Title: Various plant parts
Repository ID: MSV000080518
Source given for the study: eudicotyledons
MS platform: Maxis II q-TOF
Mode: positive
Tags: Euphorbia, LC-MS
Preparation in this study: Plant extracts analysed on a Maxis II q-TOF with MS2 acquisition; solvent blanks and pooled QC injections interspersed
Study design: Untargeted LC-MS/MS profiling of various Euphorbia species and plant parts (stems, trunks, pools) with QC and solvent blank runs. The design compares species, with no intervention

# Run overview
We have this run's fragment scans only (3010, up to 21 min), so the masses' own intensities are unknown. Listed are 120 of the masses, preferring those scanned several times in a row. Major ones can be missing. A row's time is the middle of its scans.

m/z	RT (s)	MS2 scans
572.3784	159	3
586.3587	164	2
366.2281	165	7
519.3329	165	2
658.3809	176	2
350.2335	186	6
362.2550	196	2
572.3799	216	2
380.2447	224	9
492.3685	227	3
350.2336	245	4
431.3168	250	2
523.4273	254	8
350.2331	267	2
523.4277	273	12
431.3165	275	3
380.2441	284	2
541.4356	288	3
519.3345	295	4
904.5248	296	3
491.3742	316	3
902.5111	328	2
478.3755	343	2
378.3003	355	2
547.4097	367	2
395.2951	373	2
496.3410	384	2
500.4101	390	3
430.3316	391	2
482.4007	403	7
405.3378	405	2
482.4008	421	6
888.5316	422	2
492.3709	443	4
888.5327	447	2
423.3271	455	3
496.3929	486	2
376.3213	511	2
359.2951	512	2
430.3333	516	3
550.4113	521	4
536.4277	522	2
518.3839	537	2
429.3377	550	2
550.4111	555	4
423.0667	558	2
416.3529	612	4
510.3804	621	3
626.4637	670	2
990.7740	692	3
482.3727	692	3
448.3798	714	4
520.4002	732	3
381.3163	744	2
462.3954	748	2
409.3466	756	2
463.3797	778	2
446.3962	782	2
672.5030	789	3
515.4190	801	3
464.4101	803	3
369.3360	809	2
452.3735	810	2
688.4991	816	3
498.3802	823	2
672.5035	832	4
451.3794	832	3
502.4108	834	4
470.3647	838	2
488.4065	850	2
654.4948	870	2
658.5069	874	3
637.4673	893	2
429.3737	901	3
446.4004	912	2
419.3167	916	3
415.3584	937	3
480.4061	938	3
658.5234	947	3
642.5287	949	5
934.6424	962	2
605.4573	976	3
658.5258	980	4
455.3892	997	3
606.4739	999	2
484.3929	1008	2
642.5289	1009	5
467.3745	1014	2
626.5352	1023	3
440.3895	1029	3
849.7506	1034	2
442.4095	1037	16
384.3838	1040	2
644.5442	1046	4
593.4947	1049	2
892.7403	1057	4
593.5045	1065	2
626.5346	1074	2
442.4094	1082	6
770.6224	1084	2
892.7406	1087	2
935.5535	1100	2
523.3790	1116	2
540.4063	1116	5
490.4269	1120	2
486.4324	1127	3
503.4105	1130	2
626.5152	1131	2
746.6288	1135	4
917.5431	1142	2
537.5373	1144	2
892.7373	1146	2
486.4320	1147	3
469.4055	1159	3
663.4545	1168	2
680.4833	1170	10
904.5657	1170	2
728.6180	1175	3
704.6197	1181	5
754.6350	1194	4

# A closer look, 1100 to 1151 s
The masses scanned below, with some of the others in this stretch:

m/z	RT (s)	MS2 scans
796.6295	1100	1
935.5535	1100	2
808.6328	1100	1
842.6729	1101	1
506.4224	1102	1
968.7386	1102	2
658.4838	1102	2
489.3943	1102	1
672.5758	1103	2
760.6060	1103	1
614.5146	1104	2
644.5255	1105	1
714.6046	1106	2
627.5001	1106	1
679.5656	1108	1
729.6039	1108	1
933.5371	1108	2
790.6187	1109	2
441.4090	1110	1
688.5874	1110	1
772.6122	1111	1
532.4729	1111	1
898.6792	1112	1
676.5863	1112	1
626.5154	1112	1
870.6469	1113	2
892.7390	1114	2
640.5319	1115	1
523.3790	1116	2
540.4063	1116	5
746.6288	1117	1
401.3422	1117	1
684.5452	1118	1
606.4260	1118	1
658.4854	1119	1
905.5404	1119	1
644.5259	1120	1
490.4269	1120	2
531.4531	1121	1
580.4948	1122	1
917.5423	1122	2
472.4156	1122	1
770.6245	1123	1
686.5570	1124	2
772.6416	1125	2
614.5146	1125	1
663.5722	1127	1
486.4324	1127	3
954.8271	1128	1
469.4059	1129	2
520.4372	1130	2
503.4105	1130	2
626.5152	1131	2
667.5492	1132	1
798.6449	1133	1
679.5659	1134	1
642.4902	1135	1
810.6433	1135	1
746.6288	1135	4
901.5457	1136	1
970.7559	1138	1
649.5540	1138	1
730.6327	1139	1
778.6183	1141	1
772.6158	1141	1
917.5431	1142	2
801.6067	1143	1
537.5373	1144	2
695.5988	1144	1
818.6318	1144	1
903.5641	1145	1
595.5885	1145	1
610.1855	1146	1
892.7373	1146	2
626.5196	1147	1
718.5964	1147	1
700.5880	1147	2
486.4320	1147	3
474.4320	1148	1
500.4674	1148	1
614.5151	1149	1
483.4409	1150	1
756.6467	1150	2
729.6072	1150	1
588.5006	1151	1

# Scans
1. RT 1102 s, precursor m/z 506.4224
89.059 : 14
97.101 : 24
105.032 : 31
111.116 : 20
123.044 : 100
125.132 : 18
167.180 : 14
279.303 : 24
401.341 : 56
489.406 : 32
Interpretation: Tentative composition C31H56NO4+. (p = 0.57).
Annotated peaks: 97.101: C7H13+; 111.116: C8H15+; 123.044: C7H7O2+; 125.132: C9H17+; 167.180: C12H23+; 279.303: C20H39+; 401.341: C27H45O2+

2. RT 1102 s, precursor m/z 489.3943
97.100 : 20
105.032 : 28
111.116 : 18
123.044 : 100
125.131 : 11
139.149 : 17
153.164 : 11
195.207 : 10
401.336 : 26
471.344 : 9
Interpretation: The ion is C31H53O4+. (p = 0.91).
Annotated peaks: 97.100: C7H13+; 111.116: C8H15+; 123.044: C7H7O2+; 139.149: C10H19+; 153.164: C11H21+

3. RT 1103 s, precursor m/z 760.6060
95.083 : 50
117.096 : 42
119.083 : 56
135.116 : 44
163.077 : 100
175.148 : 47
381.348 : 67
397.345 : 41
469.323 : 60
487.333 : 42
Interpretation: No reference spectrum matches. No formula scored well.

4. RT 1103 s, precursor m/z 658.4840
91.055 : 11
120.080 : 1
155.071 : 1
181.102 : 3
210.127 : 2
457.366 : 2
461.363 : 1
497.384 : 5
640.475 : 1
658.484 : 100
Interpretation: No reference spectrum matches. No formula scored well. Precursor loses H2O to 640.475. By mass alone: 155.071 C8H11O3+, 91.055 C7H7+. Commonly read as 91.055 (benzyl or tropylium), though other structures fit.

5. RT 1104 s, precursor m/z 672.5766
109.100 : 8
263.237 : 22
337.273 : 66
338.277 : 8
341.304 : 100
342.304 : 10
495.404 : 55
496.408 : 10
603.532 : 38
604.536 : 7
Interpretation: Tentative composition C39H78NO7+.
Annotated peaks: 109.100: C8H13+; 263.237: C18H31O+; 337.273: C21H37O3+; 341.304: C21H41O3+

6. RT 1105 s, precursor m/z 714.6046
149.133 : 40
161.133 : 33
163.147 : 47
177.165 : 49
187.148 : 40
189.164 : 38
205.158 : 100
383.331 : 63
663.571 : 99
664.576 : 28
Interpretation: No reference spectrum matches. No formula scored well.

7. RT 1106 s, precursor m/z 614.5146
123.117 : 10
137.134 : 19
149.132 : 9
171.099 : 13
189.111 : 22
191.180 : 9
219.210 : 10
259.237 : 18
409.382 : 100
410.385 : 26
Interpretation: Likely formula C39H64O4 ([M+NH4]+, ion C39H68NO4+). (p = 0.96). Class: Prenol lipids.
Annotated peaks: 191.180: C14H23+; 219.210: C16H27+; 409.382: C30H49+

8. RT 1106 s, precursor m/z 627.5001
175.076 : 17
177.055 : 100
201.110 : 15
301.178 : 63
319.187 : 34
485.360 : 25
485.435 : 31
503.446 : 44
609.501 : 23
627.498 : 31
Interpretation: The ion is C40H67O5+. (p = 0.95).
Annotated peaks: 175.076: C11H11O2+; 177.055: C10H9O3+; 301.178: C19H25O3+; 485.360: C31H49O4+; 485.435: C33H57O2+; 503.446: C33H59O3+; 627.498: precursor

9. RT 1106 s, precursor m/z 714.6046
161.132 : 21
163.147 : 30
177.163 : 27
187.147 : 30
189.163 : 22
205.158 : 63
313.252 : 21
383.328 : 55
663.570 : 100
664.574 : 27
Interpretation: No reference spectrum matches. No formula scored well.

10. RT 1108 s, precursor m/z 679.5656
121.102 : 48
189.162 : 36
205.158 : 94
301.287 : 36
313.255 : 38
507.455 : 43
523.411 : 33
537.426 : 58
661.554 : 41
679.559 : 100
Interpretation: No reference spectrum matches. No formula scored well. Precursor loses H2O to 661.554.

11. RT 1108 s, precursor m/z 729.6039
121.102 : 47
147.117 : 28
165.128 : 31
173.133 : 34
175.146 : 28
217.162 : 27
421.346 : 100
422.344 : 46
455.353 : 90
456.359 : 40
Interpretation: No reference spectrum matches. No formula scored well. By mass alone: 165.128 C11H17O+.

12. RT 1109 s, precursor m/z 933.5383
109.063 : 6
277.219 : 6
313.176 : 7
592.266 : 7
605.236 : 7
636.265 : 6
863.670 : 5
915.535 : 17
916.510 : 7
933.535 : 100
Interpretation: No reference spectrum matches. No formula scored well. Precursor loses NH3 to 916.510.

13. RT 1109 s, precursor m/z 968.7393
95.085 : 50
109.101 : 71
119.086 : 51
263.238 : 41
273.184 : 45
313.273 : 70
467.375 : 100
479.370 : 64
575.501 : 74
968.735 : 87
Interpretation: Tentative composition C55H102NO12+. (p = 0.72).
Annotated peaks: 95.085: C7H11+; 109.101: C8H13+; 119.086: C9H11+; 263.238: C18H31O+; 273.184: C18H25O2+; 313.273: C19H37O3+; 467.375: C28H51O5+; 479.370: C36H47+; 575.501: C37H67O4+; 968.735: precursor

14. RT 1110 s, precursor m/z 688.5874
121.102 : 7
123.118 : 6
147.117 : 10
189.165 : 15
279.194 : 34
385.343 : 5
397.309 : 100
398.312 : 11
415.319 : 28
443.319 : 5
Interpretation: Likely formula C43H74O5 ([M+NH4]+, ion C43H78NO5+). Much of the strong signal is not assigned to this ion.

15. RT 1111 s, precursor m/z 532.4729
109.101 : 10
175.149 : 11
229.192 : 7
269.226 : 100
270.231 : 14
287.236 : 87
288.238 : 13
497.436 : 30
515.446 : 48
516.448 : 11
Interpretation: The ion is C34H62NO3+. (p = 0.95).
Annotated peaks: 109.101: C8H13+; 269.226: C20H29+; 287.236: C20H31O+; 497.436: C34H57O2+; 515.446: C34H59O3+

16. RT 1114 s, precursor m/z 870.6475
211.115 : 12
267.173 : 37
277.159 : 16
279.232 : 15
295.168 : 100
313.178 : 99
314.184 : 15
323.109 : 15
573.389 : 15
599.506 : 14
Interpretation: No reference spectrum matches. No formula scored well.

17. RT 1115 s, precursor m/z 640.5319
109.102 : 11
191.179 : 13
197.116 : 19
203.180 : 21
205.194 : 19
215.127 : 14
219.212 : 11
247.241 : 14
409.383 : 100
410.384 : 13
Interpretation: Likely formula C41H66O4 ([M+NH4]+, ion C41H70NO4+). (p = 0.94). Class: Prenol lipids.
Annotated peaks: 109.102: C8H13+; 191.179: C14H23+; 203.180: C15H23+; 205.194: C15H25+; 215.127: C11H19O4+; 409.383: C30H49+

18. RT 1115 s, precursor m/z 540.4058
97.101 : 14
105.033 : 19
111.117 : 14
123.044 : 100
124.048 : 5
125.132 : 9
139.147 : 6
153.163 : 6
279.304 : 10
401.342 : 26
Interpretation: The ion is C34H54NO4+. (p = 0.96).
Annotated peaks: 97.101: C7H13+; 105.033: C7H5O+; 111.117: C8H15+; 123.044: C7H7O2+; 125.132: C9H17+; 139.147: C10H19+; 153.163: C11H21+; 279.304: C20H39+; 401.342: C27H45O2+

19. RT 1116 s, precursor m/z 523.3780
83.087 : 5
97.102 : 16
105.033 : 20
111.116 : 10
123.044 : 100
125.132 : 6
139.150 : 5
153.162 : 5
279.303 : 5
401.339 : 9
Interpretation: Tentative composition C34H51O4+. (p = 0.80).
Annotated peaks: 97.102: C7H13+; 105.033: C7H5O+; 111.116: C8H15+; 123.044: C7H7O2+; 125.132: C9H17+

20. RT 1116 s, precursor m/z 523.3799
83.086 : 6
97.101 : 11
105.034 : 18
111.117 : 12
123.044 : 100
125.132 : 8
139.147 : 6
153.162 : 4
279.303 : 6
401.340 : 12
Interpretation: Tentative composition C34H51O4+. (p = 0.80).
Annotated peaks: 83.086: C6H11+; 97.101: C7H13+; 105.034: C7H5O+; 111.117: C8H15+; 123.044: C7H7O2+; 125.132: C9H17+; 139.147: C10H19+; 401.340: C27H45O2+

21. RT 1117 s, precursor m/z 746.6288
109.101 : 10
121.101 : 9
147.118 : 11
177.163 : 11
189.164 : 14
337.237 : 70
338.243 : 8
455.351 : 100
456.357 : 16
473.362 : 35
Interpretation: Likely formula C46H80O6 ([M+NH4]+, ion C46H84NO6+). (p = 0.85).
Annotated peaks: 109.101: C8H13+; 177.163: C13H21+; 189.164: C14H21+; 337.237: C20H33O4+; 473.362: C30H49O4+

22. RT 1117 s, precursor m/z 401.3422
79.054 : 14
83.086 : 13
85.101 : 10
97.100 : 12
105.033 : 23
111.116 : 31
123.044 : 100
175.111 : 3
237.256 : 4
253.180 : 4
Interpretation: Likely formula C27H44O2 ([M+H]+, ion C27H45O2+). (p = 0.82).
Annotated peaks: 79.054: C6H7+; 83.086: C6H11+; 85.101: C6H13+; 105.033: C7H5O+; 111.116: C8H15+; 123.044: C7H7O2+
Candidates for C27H44O2 [M+H]+, with the chance of each: [(E,7R,11R)-3,7,11,15-tetramethylhexadec-2-enyl] benzoate, CC(=CCOC(=O)c1ccccc1)CCCC(C)CCCC(C)CCCC(C)C: 15%; other: 85%

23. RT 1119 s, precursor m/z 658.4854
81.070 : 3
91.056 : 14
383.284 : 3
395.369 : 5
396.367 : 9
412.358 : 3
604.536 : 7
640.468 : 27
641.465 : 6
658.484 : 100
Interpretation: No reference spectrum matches. No formula scored well. By mass alone: 81.070 C6H9+.

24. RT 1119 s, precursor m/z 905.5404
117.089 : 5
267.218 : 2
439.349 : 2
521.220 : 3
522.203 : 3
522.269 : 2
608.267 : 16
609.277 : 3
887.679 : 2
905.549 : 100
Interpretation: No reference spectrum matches. No formula scored well.

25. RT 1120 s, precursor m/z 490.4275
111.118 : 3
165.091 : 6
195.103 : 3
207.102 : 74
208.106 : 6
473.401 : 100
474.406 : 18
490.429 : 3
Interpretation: [M+NH4]+ of C31H52O3; probably alpha-TOCHOPHERYL ACETATE, CC(=O)Oc1c(C)c(C)c2c(c1C)CCC(C)(CCCC(C)CCCC(C)CCCC(C)C)O2 or a near isomer. (p = 0.77). Class: Prenol lipids.
Annotated peaks: 165.091: C10H13O2+; 207.102: C12H15O3+; 473.401: C31H53O3+; 490.429: precursor

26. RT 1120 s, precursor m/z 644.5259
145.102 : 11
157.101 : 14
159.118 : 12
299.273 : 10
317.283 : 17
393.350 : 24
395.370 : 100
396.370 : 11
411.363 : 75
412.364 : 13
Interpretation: Tentative composition C40H70NO5+. (p = 0.82).
Annotated peaks: 145.102: C11H13+; 157.101: C12H13+; 159.118: C12H15+; 299.273: C22H35+; 317.283: C22H37O+; 393.350: C29H45+; 411.363: C29H47O+

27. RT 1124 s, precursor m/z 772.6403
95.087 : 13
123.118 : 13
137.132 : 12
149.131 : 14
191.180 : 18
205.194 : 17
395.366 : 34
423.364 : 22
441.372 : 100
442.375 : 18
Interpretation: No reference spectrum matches. No formula scored well. By mass alone: 137.132 C10H17+.

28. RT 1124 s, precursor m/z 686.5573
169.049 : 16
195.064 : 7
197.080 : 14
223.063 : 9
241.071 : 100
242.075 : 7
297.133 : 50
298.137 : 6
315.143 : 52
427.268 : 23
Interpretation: Tentative composition C39H76NO8+. (p = 0.59).
Annotated peaks: 169.049: C8H9O4+; 195.064: C10H11O4+; 197.080: C10H13O4+; 241.071: C11H13O6+; 297.133: C15H21O6+; 315.143: C15H23O7+

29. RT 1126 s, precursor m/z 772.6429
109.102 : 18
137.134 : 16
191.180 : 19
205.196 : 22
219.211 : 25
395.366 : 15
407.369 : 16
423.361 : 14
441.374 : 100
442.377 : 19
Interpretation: Tentative composition C48H86NO6+. This scan alone may not settle the call. (p = 0.57).
Annotated peaks: 109.102: C8H13+; 191.180: C14H23+; 205.196: C15H25+; 219.211: C16H27+; 395.366: C29H47+; 407.369: C30H47+; 423.361: C30H47O+; 441.374: C30H49O2+

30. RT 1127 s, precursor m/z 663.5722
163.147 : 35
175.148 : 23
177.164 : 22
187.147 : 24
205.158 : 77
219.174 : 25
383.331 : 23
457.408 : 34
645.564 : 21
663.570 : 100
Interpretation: Tentative composition C45H75O3+. (p = 0.81).
Annotated peaks: 177.164: C13H21+; 187.147: C14H19+; 205.158: C14H21O+; 219.174: C15H23O+; 383.331: C27H43O+; 645.564: C45H73O2+; 663.570: precursor

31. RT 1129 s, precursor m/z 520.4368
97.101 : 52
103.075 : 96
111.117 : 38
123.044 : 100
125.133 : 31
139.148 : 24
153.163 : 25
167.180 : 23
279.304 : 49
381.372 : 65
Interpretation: Likely formula C32H54O4 ([M+NH4]+, ion C32H58NO4+). (p = 0.98).
Annotated peaks: 97.101: C7H13+; 103.075: C5H11O2+; 111.117: C8H15+; 123.044: C7H7O2+; 125.133: C9H17+; 139.148: C10H19+; 153.163: C11H21+; 167.180: C12H23+; 279.304: C20H39+; 381.372: C25H49O2+

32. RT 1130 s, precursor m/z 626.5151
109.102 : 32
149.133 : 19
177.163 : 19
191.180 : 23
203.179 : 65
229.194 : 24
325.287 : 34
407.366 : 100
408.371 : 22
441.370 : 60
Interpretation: Likely formula C40H64O4 ([M+NH4]+, ion C40H68NO4+). (p = 0.90).
Annotated peaks: 109.102: C8H13+; 177.163: C13H21+; 191.180: C14H23+; 203.179: C15H23+; 229.194: C17H25+; 407.366: C30H47+; 441.370: C30H49O2+

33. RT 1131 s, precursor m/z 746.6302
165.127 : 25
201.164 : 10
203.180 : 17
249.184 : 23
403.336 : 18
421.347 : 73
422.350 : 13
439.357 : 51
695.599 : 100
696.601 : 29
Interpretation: Likely formula C46H80O6 ([M+NH4]+, ion C46H84NO6+).

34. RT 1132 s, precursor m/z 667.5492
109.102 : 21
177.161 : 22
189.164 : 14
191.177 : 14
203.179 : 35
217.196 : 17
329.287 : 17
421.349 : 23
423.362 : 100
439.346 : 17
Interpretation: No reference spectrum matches. No formula scored well. By mass alone: 109.102 C8H13+.

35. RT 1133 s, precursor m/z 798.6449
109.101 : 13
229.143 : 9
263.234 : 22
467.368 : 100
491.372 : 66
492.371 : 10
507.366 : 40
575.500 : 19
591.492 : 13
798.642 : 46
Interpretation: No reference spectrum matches. No formula scored well. By mass alone: 109.101 C8H13+.

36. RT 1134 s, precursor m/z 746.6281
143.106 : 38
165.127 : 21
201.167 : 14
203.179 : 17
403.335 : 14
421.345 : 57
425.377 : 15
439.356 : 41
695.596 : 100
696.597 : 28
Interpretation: Likely formula C46H80O6 ([M+NH4]+, ion C46H84NO6+).

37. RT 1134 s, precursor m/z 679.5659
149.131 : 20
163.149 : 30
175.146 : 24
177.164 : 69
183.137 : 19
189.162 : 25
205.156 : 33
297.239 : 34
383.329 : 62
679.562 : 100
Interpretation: Tentative composition C45H75O4+.

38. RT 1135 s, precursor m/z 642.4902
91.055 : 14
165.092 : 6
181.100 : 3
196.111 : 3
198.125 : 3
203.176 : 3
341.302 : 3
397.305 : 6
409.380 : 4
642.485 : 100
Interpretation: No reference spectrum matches. No formula scored well. By mass alone: 165.092 C10H13O2+.

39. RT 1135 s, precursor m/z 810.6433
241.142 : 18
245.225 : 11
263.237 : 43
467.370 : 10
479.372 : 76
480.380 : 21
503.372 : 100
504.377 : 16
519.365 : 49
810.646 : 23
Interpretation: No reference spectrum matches. No formula scored well.

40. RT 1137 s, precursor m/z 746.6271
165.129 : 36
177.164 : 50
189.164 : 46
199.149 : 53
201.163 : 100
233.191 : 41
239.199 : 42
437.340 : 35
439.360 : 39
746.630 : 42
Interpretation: The ion is C46H84NO6+. This scan alone may not settle the call.

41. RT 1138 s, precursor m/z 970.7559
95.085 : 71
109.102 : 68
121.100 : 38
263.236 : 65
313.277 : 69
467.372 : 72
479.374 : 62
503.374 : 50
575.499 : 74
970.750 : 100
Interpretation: Tentative composition C55H104NO12+. (p = 0.57).
Annotated peaks: 95.085: C7H11+; 263.236: C18H31O+; 313.277: C22H35N+•; 467.372: C28H51O5+; 479.374: C29H51O5+; 503.374: C31H51O5+; 970.750: precursor

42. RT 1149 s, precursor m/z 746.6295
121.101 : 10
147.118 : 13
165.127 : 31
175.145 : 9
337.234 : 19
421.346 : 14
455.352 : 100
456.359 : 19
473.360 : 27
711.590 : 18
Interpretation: Likely formula C46H80O6 ([M+NH4]+, ion C46H84NO6+).

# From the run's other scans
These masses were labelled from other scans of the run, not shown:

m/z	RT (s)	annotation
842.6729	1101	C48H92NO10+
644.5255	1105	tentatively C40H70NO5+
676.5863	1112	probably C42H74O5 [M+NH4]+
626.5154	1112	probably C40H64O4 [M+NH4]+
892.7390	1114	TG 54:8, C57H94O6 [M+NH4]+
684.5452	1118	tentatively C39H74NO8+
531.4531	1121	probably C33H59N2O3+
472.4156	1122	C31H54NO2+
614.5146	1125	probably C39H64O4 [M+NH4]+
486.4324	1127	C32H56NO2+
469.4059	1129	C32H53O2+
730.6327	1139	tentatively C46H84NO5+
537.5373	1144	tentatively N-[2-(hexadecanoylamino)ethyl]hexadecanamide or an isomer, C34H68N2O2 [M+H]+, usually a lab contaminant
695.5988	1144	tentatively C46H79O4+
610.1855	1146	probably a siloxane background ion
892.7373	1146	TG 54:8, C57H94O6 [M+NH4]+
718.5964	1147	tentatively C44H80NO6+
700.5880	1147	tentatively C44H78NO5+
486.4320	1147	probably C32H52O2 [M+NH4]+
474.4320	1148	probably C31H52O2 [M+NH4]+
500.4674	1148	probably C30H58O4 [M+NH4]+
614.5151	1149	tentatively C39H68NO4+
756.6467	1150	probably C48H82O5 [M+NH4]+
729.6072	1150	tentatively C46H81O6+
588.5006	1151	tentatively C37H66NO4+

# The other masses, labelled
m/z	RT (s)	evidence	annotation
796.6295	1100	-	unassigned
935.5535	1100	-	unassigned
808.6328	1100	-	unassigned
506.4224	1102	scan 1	tentatively C31H56NO4+
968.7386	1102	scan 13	tentatively C55H102NO12+
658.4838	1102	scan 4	unassigned
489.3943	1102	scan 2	C31H53O4+
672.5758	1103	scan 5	tentatively C39H78NO7+
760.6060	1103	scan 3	unassigned
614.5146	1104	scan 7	probably C39H64O4 [M+NH4]+
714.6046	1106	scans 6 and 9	unassigned
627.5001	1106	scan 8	C40H67O5+
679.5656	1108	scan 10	unassigned
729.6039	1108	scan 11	unassigned
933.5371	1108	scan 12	unassigned
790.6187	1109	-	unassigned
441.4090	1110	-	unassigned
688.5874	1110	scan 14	probably C43H74O5 [M+NH4]+ (the spectrum may be mixed)
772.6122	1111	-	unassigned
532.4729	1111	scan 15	C34H62NO3+
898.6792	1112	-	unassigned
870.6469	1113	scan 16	unassigned
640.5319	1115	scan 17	probably C41H66O4 [M+NH4]+
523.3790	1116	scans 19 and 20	tentatively C34H51O4+
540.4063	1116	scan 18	C34H54NO4+
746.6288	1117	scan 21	probably C46H80O6 [M+NH4]+
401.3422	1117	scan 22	probably C27H44O2 [M+H]+
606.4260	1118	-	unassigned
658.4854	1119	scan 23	unassigned
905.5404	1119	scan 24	unassigned
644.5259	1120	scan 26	tentatively C40H70NO5+
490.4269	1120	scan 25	likely alpha-TOCHOPHERYL ACETATE or an isomer, C31H52O3 [M+NH4]+
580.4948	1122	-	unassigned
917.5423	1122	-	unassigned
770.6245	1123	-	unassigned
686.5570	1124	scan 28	tentatively C39H76NO8+
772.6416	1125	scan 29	tentatively C48H86NO6+
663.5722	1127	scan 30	tentatively C45H75O3+
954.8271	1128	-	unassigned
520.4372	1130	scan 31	probably C32H54O4 [M+NH4]+
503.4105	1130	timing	probably [M+H]+ of the molecule that gives 520.4372 (C32H54O4)
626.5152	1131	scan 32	probably C40H64O4 [M+NH4]+
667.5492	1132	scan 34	unassigned
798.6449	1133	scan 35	unassigned
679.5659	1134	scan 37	tentatively C45H75O4+
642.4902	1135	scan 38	unassigned
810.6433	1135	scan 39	unassigned
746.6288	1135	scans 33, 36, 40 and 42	probably C46H80O6 [M+NH4]+
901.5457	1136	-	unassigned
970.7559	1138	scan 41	tentatively C55H104NO12+
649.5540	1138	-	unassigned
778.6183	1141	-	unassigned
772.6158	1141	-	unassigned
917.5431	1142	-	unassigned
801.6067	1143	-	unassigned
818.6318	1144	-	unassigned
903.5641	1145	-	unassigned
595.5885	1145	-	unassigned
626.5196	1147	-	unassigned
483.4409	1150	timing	probably [M+H]+ of the molecule that gives 500.4674 (C30H58O4)

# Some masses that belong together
- At 1130 s, 2 masses probably come from one molecule, C32H54O4: 520.4372 [M+NH4]+ and 503.4105 [M+H]+.
- At 1148 s, 2 masses probably come from one molecule, C30H58O4: 500.4674 [M+NH4]+ and 483.4409 [M+H]+.